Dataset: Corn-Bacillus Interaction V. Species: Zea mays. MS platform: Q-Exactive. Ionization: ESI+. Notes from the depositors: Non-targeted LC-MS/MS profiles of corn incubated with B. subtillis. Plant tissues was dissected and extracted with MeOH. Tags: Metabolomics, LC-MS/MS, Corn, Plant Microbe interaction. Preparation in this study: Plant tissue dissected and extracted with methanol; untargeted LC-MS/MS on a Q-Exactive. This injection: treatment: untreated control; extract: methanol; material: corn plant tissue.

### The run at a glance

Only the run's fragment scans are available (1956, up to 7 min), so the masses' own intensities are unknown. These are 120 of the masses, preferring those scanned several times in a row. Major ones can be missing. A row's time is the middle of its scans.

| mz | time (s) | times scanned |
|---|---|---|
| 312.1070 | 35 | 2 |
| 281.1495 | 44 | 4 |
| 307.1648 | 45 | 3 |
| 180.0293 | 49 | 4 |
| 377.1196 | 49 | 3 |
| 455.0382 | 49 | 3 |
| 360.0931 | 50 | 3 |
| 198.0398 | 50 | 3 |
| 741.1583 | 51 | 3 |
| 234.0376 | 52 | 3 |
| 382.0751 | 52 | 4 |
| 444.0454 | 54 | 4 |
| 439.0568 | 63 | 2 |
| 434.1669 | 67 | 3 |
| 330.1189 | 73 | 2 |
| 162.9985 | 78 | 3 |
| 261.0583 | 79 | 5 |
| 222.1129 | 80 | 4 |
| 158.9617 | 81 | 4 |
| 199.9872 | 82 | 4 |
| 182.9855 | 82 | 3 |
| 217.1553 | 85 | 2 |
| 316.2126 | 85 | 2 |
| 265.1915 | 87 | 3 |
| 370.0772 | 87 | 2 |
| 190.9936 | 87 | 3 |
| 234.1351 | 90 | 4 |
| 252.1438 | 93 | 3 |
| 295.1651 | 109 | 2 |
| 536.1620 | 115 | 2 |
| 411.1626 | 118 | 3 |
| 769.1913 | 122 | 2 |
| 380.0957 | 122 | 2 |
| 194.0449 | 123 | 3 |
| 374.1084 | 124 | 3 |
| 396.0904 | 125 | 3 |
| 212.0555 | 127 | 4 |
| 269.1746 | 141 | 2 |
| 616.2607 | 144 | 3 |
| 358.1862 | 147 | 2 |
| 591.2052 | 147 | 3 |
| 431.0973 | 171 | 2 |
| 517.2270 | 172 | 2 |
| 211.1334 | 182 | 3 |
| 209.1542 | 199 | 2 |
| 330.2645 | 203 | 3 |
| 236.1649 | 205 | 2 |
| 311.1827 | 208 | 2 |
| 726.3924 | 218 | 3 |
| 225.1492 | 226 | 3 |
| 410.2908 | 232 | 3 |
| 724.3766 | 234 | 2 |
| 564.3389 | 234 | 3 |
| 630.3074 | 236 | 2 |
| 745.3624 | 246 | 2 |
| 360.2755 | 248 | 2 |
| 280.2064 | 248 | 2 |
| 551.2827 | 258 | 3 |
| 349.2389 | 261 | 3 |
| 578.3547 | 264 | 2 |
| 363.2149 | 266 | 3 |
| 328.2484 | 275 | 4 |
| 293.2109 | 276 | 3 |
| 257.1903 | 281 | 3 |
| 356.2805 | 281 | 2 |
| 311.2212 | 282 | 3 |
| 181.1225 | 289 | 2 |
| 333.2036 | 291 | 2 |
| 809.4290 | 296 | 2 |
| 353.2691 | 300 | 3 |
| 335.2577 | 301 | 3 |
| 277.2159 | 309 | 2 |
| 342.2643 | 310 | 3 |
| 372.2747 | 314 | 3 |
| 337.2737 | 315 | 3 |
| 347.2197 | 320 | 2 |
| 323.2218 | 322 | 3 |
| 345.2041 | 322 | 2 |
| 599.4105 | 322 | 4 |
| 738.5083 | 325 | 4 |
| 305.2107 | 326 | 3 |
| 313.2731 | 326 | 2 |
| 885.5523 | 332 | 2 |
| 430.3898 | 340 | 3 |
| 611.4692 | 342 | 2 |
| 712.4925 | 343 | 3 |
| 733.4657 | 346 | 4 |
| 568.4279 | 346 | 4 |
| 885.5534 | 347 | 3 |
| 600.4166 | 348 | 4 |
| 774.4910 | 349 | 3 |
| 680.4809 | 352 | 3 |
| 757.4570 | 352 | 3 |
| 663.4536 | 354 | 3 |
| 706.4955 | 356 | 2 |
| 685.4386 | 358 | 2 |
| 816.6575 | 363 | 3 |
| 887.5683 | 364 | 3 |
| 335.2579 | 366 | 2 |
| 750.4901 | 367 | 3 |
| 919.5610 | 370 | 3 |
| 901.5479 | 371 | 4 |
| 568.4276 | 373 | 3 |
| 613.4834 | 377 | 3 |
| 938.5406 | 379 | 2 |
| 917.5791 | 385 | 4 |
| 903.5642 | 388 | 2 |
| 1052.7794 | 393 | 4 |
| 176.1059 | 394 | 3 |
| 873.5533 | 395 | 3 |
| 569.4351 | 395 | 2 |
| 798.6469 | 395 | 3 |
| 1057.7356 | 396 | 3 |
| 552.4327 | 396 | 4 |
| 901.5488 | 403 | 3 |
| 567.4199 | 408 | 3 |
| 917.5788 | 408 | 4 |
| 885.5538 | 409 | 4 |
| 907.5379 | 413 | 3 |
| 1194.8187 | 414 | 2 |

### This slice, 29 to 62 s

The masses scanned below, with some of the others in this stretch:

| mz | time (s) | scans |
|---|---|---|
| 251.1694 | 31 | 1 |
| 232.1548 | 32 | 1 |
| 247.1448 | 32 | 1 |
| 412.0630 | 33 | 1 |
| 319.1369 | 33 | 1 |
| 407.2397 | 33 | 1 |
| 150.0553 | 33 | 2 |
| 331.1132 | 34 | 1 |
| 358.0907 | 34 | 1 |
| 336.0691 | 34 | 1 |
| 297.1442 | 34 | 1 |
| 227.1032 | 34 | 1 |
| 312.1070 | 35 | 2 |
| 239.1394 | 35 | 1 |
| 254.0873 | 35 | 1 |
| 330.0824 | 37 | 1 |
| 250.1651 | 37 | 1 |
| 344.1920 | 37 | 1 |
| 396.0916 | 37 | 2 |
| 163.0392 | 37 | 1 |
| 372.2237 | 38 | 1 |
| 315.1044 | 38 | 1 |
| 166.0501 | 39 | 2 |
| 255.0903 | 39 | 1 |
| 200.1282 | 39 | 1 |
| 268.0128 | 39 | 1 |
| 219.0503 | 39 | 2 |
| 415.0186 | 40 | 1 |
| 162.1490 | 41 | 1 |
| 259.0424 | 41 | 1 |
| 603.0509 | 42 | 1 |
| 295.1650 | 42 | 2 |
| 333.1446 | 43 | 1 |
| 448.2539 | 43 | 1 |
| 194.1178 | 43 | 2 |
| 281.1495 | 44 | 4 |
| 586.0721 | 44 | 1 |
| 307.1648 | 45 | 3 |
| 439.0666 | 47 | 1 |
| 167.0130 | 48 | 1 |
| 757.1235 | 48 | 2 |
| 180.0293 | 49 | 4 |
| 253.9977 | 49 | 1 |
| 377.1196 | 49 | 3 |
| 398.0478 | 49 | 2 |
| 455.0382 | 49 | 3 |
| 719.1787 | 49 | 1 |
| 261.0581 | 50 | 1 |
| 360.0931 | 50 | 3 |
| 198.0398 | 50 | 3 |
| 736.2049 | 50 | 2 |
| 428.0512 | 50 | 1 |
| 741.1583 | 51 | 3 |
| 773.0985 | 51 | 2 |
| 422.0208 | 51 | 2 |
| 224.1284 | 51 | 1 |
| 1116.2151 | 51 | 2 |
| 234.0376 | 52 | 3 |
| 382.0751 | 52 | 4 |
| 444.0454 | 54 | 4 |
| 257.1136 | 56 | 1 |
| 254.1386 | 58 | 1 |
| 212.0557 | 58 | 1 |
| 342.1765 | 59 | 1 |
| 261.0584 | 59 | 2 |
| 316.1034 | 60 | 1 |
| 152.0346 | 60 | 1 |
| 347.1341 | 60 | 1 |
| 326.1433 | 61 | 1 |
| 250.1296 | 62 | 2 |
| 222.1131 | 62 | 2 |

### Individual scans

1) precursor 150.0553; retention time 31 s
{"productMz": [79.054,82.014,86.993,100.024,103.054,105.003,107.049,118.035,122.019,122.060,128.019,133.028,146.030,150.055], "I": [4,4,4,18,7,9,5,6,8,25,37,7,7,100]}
Composition C8H8NO2+; not identified further. A better scan would help confirm this.

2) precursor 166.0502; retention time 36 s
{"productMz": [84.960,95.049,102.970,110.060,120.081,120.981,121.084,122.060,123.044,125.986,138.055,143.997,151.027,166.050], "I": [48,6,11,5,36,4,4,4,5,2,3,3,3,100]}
Tentative composition C8H8NO3+. A better scan would help confirm this.

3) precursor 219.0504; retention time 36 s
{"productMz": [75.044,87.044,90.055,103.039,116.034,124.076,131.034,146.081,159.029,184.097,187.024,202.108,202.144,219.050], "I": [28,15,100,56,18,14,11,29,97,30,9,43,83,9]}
Tentative composition C8H11O7+. A better scan would help confirm this. Much of the strong signal is not assigned to this ion.

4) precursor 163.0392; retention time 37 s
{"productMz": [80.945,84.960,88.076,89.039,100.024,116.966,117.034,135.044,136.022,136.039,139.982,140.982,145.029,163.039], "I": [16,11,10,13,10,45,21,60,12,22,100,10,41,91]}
Tentative composition C9H7O3+.

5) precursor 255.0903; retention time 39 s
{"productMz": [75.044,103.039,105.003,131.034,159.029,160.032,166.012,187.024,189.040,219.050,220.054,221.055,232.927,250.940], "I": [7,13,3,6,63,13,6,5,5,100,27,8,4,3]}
C8H16NO8+; most likely C8H12O8 as [M+NH4]+. No structure assigned. What was isolated is the M+1 isotope of that ion. Confidence 0.81.

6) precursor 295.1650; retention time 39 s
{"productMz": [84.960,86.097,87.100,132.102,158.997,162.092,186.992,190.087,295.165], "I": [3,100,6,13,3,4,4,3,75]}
Tentative composition C15H23N2O4+. Confidence 0.64.
Candidates for C15H22N2O4 [M+H]+, with the chance of each:
- H-Leu-Tyr-OH, CC(C)CC(N)C(=O)NC(Cc1ccc(O)cc1)C(=O)O 0.15
- Ile-Tyr, CCC(C)C(N)C(=O)NC(Cc1ccc(O)cc1)C(=O)O 0.05
- something else 0.80
Peak assignments:
- 295.165 = C15H23N2O4+ (precursor)
- 132.102 = C6H14NO2+ loss of C9H9NO2
- 86.097 = C5H12N+

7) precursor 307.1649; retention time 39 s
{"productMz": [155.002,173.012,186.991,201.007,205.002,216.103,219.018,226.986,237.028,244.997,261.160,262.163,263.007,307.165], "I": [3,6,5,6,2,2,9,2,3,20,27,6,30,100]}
Reads as calcium adduct ion (CaC10H27N4O4+). Confidence 0.60.

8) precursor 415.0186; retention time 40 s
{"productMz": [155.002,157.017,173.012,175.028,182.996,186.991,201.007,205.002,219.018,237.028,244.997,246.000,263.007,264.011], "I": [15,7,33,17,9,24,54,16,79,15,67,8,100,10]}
Likely metal adduct ion. Confidence 0.69.

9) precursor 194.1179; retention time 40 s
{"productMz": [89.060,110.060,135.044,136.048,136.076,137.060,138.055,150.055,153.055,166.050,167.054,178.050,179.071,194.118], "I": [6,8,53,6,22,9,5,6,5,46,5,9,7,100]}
C11H16NO2+; most likely C11H15NO2 as [M+H]+. No structure assigned. Confidence 0.84.
Candidates for C11H15NO2 [M+H]+, with the chance of each:
- 1,3-Benzodioxolylbutanamine, CCC(N)Cc1ccc2c(c1)OCO2 0.07
- CNC(C)Cc1cccc(C(=O)O)c1 (in silico) 0.05
- something else 0.88
Peak assignments:
- 194.118 = C11H16NO2+ (precursor)
- 150.055 = C8H8NO2+ loss of C3H8
- 138.055 = C7H8NO2+ loss of C4H8
- 137.060 = C8H9O2+ loss of C3H7N
- 136.076 = C8H10NO+ loss of C3H6O
- 135.044 = C8H7O2+ loss of C3H9N
- 110.060 = C6H8NO+ loss of C5H8O

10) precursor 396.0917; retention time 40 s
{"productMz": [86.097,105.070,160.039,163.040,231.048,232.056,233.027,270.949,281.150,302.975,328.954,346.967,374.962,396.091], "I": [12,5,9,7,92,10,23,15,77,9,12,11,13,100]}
Tentatively DIMBOA + O-Hex, COc1ccc2c(c1)OC(OC1OC(CO)C(O)C(O)C1O)C(=O)N2O or a related isomer (C15H19NO10, [M+Na]+). A better scan would help confirm this. Confidence 0.58.
Peak assignments:
- 396.091 = C15H19NNaO10+ (precursor)
- 233.027 = C6H10NaO8+ loss of C9H9NO2
- 231.048 = C7H12NaO7+ loss of C8H7NO3
- 160.039 = C9H6NO2+
- 105.070 = C8H9+
- 86.097 = C5H12N+

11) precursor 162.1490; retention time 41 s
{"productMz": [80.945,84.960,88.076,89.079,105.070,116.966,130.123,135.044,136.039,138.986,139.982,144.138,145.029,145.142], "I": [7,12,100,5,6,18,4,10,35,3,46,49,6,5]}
C8H20NO2+; most likely C8H19NO2 as [M+H]+. No structure assigned. Confidence 0.80.
Peak assignments:
- 144.138 = C8H18NO+ loss of H2O
- 88.076 = C4H10NO+ loss of C4H10O

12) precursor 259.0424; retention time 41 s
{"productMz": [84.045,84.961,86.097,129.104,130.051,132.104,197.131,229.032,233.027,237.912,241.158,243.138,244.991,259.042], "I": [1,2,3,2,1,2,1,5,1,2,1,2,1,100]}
Precursor loses CH2O to 229.032. No confident formula. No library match.

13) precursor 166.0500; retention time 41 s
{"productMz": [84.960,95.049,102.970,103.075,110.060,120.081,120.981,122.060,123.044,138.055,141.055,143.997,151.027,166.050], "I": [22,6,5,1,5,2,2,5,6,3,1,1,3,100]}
Tentative composition C8H8NO3+. May be an in-source fragment. Confidence 0.89.
Peak assignments:
- 166.050 = C8H8NO3+ (precursor)
- 151.027 = C7H5NO3+•
- 138.055 = C7H8NO2+ loss of CO
- 123.044 = C7H7O2+ loss of HNCO
- 122.060 = C7H8NO+ loss of CO2
- 110.060 = C6H8NO+ loss of C2O2
- 95.049 = C6H7O+ loss of C2HNO2

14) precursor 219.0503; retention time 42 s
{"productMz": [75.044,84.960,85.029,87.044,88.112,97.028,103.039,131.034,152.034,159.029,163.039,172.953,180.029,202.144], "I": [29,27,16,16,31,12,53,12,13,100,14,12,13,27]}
C8H11O7+; most likely C8H10O7 as [M+H]+. No structure assigned. Confidence 0.76.
Peak assignments:
- 159.029 = C6H7O5+ loss of C2H4O2
- 131.034 = C5H7O4+ loss of C3H4O3
- 103.039 = C4H7O3+ loss of C4H4O4
- 97.028 = C5H5O2+ loss of C3H6O5
- 87.044 = C4H7O2+ loss of C4H4O5
- 85.029 = C4H5O2+ loss of C4H6O5
- 75.044 = C3H7O2+ loss of C5H4O5

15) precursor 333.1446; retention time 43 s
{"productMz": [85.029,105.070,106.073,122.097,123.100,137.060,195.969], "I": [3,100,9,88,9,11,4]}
Tentative formulas, best first: C17H21N2O5+ 0.79. If right, neutral C17H20N2O5, [M+H]+. Assuming C17H21N2O5+: peaks explained: 137.060 C8H9O2+, 122.097 C8H12N+, 105.070 C8H9+. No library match.

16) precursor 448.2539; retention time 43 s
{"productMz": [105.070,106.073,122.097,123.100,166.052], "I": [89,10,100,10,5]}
By mass alone: 122.097 C8H12N+, 105.070 C8H9+. No confident formula. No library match.

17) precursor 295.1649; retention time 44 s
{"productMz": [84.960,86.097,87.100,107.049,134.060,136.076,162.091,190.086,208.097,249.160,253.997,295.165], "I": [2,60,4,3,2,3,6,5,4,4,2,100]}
Tentative composition C15H23N2O4+. Confidence 0.64. Class: Carboxylic acids and derivatives.
Candidates for C15H22N2O4 [M+H]+, with the chance of each:
- H-Leu-Tyr-OH, CC(C)CC(N)C(=O)NC(Cc1ccc(O)cc1)C(=O)O 0.15
- Ile-Tyr, CCC(C)C(N)C(=O)NC(Cc1ccc(O)cc1)C(=O)O 0.05
- something else 0.80
Peak assignments:
- 295.165 = C15H23N2O4+ (precursor)
- 249.160 = C14H21N2O2+ loss of CH2O2
- 208.097 = C11H14NO3+ loss of C4H9NO
- 190.086 = C11H12NO2+ loss of C4H11NO2
- 162.091 = C10H12NO+ loss of C5H11NO3
- 136.076 = C8H10NO+ loss of C7H13NO3
- 107.049 = C7H7O+ loss of C8H16N2O3
- 86.097 = C5H12N+

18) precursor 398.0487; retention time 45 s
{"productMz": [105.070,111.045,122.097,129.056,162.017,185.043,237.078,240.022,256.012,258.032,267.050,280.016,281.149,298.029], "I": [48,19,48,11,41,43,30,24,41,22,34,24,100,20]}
Tentative composition C14H17KNO10+. This ion alone may not settle the call.

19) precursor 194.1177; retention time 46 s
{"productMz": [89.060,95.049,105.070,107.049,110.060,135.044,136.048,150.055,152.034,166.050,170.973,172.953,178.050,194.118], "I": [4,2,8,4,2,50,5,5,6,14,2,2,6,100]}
Tentative composition C11H16NO2+. Confidence 0.79.
Peak assignments:
- 194.118 = C11H16NO2+ (precursor)
- 150.055 = C8H8NO2+ loss of C3H8
- 135.044 = C8H7O2+ loss of C3H9N
- 110.060 = C6H8NO+ loss of C5H8O
- 107.049 = C7H7O+ loss of C4H9NO
- 105.070 = C8H9+ loss of C3H7NO2

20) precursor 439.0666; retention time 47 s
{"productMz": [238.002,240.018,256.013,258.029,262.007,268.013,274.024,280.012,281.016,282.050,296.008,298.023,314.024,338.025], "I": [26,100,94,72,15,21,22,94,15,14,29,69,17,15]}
Reads as iron adduct ion (FeC16H24O9Na+). Confidence 0.65.

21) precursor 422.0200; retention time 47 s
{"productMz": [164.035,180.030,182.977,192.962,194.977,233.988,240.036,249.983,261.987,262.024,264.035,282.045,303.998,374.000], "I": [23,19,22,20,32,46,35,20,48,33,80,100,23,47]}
Likely metal adduct ion. Confidence 0.63.

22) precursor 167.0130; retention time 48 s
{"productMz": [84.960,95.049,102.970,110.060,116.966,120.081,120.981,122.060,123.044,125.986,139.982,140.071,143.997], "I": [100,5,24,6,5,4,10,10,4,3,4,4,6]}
Likely inorganic or metal-containing ion. Confidence 0.80.

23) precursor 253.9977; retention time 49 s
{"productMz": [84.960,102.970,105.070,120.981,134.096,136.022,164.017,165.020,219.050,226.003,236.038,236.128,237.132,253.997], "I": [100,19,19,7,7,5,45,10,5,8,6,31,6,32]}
Likely metal adduct ion. A better scan would help confirm this. Confidence 0.84.

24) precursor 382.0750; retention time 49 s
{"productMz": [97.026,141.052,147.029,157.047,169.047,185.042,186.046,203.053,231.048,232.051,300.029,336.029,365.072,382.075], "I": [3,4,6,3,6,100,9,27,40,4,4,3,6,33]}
C14H17NNaO10+; most likely C14H17NO10 as [M+Na]+. No structure assigned. This ion alone may not settle the call. Confidence 0.85.
Peak assignments:
- 382.075 = C14H17NNaO10+ (precursor)
- 231.048 = C7H12NaO7+ loss of C7H5NO3
- 203.053 = C6H12NaO6+ loss of C8H5NO4
- 185.042 = C6H10NaO5+ loss of C8H7NO5
- 169.047 = C6H10NaO4+
- 147.029 = C5H7O5+

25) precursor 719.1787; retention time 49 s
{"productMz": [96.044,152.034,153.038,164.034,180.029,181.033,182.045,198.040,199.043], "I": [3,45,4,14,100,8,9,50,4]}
Tentative composition C28H35N2O20+. Confidence 0.58.
Peak assignments:
- 198.040 = C8H8NO5+
- 182.045 = C8H8NO4+
- 180.029 = C8H6NO4+
- 164.034 = C8H6NO3+
- 152.034 = C7H6NO3+

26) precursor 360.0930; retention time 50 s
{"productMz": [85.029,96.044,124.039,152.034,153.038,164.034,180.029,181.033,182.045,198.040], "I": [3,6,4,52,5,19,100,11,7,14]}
Elutes with scan 24, and the two masses fit one molecule, C14H17NO10, as [M+Na]+ there and [M+H]+ here. Tentatively TRIBOA-glucoside, O=C1C(OC2OC(CO)C(O)C(O)C2O)Oc2cc(O)ccc2N1O or a related isomer (C14H17NO10, [M+H]+). Confidence 0.54.
Peak assignments:
- 198.040 = C8H8NO5+ loss of C6H10O5
- 182.045 = C8H8NO4+ loss of C6H10O6
- 180.029 = C8H6NO4+ loss of C6H12O6
- 164.034 = C8H6NO3+ loss of C6H12O7
- 152.034 = C7H6NO3+
- 96.044 = C5H6NO+

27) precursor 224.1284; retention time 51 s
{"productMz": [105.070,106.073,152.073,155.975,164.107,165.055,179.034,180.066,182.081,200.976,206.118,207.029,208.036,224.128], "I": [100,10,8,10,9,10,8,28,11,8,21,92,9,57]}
Composition C12H18NO3+; not identified further. Confidence 0.99.
Peak assignments:
- 224.128 = C12H18NO3+ (precursor)
- 206.118 = C12H16NO2+ loss of H2O
- 182.081 = C9H12NO3+ loss of C3H6
- 180.066 = C9H10NO3+ loss of C3H8
- 165.055 = C9H9O3+ loss of C3H9N
- 164.107 = C10H14NO+ loss of C2H4O2
- 105.070 = C8H9+ loss of C4H9NO3

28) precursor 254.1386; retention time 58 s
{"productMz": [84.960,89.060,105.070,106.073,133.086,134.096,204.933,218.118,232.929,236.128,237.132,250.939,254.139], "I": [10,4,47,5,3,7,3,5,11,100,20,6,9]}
C13H20NO4+; most likely C13H19NO4 as [M+H]+. No structure assigned. Confidence 0.91. Class: Benzene and substituted derivatives.
Peak assignments:
- 254.139 = C13H20NO4+ (precursor)
- 236.128 = C13H18NO3+ loss of H2O
- 218.118 = C13H16NO2+ loss of 2 H2O
- 134.096 = C9H12N+ loss of C4H8O4
- 105.070 = C8H9+ loss of C5H11NO4

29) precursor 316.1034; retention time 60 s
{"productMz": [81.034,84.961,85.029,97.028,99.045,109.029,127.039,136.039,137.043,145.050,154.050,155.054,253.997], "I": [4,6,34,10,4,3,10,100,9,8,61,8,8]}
C13H18NO8+; most likely C13H17NO8 as [M+H]+. No structure assigned. Confidence 0.99.
Peak assignments:
- 154.050 = C7H8NO3+ loss of C6H10O5
- 145.050 = C6H9O4+ loss of C7H9NO4
- 136.039 = C7H6NO2+ loss of C6H12O6
- 127.039 = C6H7O3+ loss of C7H11NO5
- 97.028 = C5H5O2+
- 85.029 = C4H5O2+

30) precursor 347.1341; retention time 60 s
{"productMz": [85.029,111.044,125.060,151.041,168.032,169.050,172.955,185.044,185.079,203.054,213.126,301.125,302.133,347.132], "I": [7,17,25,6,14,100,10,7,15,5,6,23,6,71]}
By mass alone: 111.044 C6H7O2+, 85.029 C4H5O2+. No confident formula. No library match.

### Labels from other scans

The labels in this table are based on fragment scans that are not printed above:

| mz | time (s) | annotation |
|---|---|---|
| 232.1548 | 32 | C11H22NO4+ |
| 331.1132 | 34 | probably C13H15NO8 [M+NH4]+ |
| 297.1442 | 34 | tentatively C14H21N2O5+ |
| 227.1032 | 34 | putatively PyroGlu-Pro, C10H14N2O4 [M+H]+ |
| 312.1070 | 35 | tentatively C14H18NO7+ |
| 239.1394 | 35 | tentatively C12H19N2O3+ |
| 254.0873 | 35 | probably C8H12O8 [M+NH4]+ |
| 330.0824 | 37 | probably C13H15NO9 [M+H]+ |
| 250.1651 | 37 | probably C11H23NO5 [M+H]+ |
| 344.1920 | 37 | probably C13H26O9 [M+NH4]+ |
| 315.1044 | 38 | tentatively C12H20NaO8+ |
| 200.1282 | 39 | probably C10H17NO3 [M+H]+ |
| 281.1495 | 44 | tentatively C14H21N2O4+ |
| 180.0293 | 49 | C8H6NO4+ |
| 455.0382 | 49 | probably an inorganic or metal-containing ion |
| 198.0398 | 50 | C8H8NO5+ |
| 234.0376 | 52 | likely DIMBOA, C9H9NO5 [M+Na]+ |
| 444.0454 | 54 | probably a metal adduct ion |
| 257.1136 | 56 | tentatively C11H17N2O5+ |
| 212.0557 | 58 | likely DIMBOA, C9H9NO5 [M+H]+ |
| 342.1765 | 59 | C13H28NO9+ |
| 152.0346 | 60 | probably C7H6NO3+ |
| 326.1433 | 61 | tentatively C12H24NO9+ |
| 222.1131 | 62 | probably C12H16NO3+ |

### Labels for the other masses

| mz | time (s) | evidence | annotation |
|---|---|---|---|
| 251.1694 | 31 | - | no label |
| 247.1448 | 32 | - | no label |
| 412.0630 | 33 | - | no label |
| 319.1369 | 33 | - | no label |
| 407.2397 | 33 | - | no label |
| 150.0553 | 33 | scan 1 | probably C8H8NO2+ |
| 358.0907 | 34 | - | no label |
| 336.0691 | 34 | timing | probably [M+Na]+ of the molecule that gives 331.1132 (C13H15NO8) |
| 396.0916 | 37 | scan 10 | tentatively DIMBOA + O-Hex or an isomer, C15H19NO10 [M+Na]+ |
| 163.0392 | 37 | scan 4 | tentatively C9H7O3+ |
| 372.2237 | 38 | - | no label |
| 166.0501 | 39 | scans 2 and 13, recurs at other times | tentatively C8H8NO3+ (perhaps background, or a peak's tail) |
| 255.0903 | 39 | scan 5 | perhaps an isotope peak of C8H16NO8+ |
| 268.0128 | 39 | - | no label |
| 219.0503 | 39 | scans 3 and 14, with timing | probably [M+H-H2O]+ of the molecule that gives 254.0873 (C8H12O8) |
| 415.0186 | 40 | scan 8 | probably a metal adduct ion |
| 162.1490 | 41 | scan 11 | probably C8H19NO2 [M+H]+ |
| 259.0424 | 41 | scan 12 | no label |
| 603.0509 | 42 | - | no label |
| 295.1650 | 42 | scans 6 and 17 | tentatively C15H23N2O4+ |
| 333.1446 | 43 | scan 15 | no label |
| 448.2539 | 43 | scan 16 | no label |
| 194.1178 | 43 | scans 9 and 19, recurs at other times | probably C11H15NO2 [M+H]+ (perhaps background, or a peak's tail) |
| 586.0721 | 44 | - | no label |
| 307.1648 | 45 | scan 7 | probably a calcium adduct ion |
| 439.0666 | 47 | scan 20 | probably an iron adduct ion |
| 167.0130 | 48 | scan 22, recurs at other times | probably an inorganic or metal-containing ion (perhaps background, or a peak's tail) |
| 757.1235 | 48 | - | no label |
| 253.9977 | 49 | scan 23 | probably a metal adduct ion |
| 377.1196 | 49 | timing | probably [M+NH4]+ of the molecule that gives 360.0931 (tentatively TRIBOA-glucoside or an isomer) |
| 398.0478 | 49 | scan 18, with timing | probably [M+K]+ of the molecule that gives 360.0931 (tentatively TRIBOA-glucoside or an isomer) |
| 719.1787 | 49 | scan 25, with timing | probably [2M+H]+ of the molecule that gives 360.0931 (tentatively TRIBOA-glucoside or an isomer) |
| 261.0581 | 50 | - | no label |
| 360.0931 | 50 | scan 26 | tentatively TRIBOA-glucoside or an isomer, C14H17NO10 [M+H]+ |
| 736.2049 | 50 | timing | probably [2M+NH4]+ of the molecule that gives 360.0931 (tentatively TRIBOA-glucoside or an isomer) |
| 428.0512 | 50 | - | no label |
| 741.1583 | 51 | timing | probably [2M+Na]+ of the molecule that gives 360.0931 (tentatively TRIBOA-glucoside or an isomer) |
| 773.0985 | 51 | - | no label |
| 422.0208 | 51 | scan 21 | probably a metal adduct ion |
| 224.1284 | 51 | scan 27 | C12H18NO3+ |
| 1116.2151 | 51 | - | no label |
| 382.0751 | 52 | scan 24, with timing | probably [M+Na]+ of the molecule that gives 360.0931 (tentatively TRIBOA-glucoside or an isomer) |
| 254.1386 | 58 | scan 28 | probably C13H19NO4 [M+H]+ |
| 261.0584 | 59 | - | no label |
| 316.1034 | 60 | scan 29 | probably C13H17NO8 [M+H]+ |
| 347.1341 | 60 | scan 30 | no label |
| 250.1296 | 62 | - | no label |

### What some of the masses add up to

- At 34 s, 2 masses probably come from one molecule, C13H15NO8: 331.1132 [M+NH4]+ and 336.0691 [M+Na]+.
- At 35 s, 2 masses probably come from one molecule, C8H12O8: 254.0873 [M+NH4]+ and 219.0503 [M+H-H2O]+.
- At 50 s, 7 masses probably come from one molecule, tentatively TRIBOA-glucoside or an isomer (C14H17NO10): 360.0931 [M+H]+, 382.0751 [M+Na]+, 377.1196 [M+NH4]+, 398.0478 [M+K]+, 719.1787 [2M+H]+, 741.1583 [2M+Na]+ and 736.2049 [2M+NH4]+.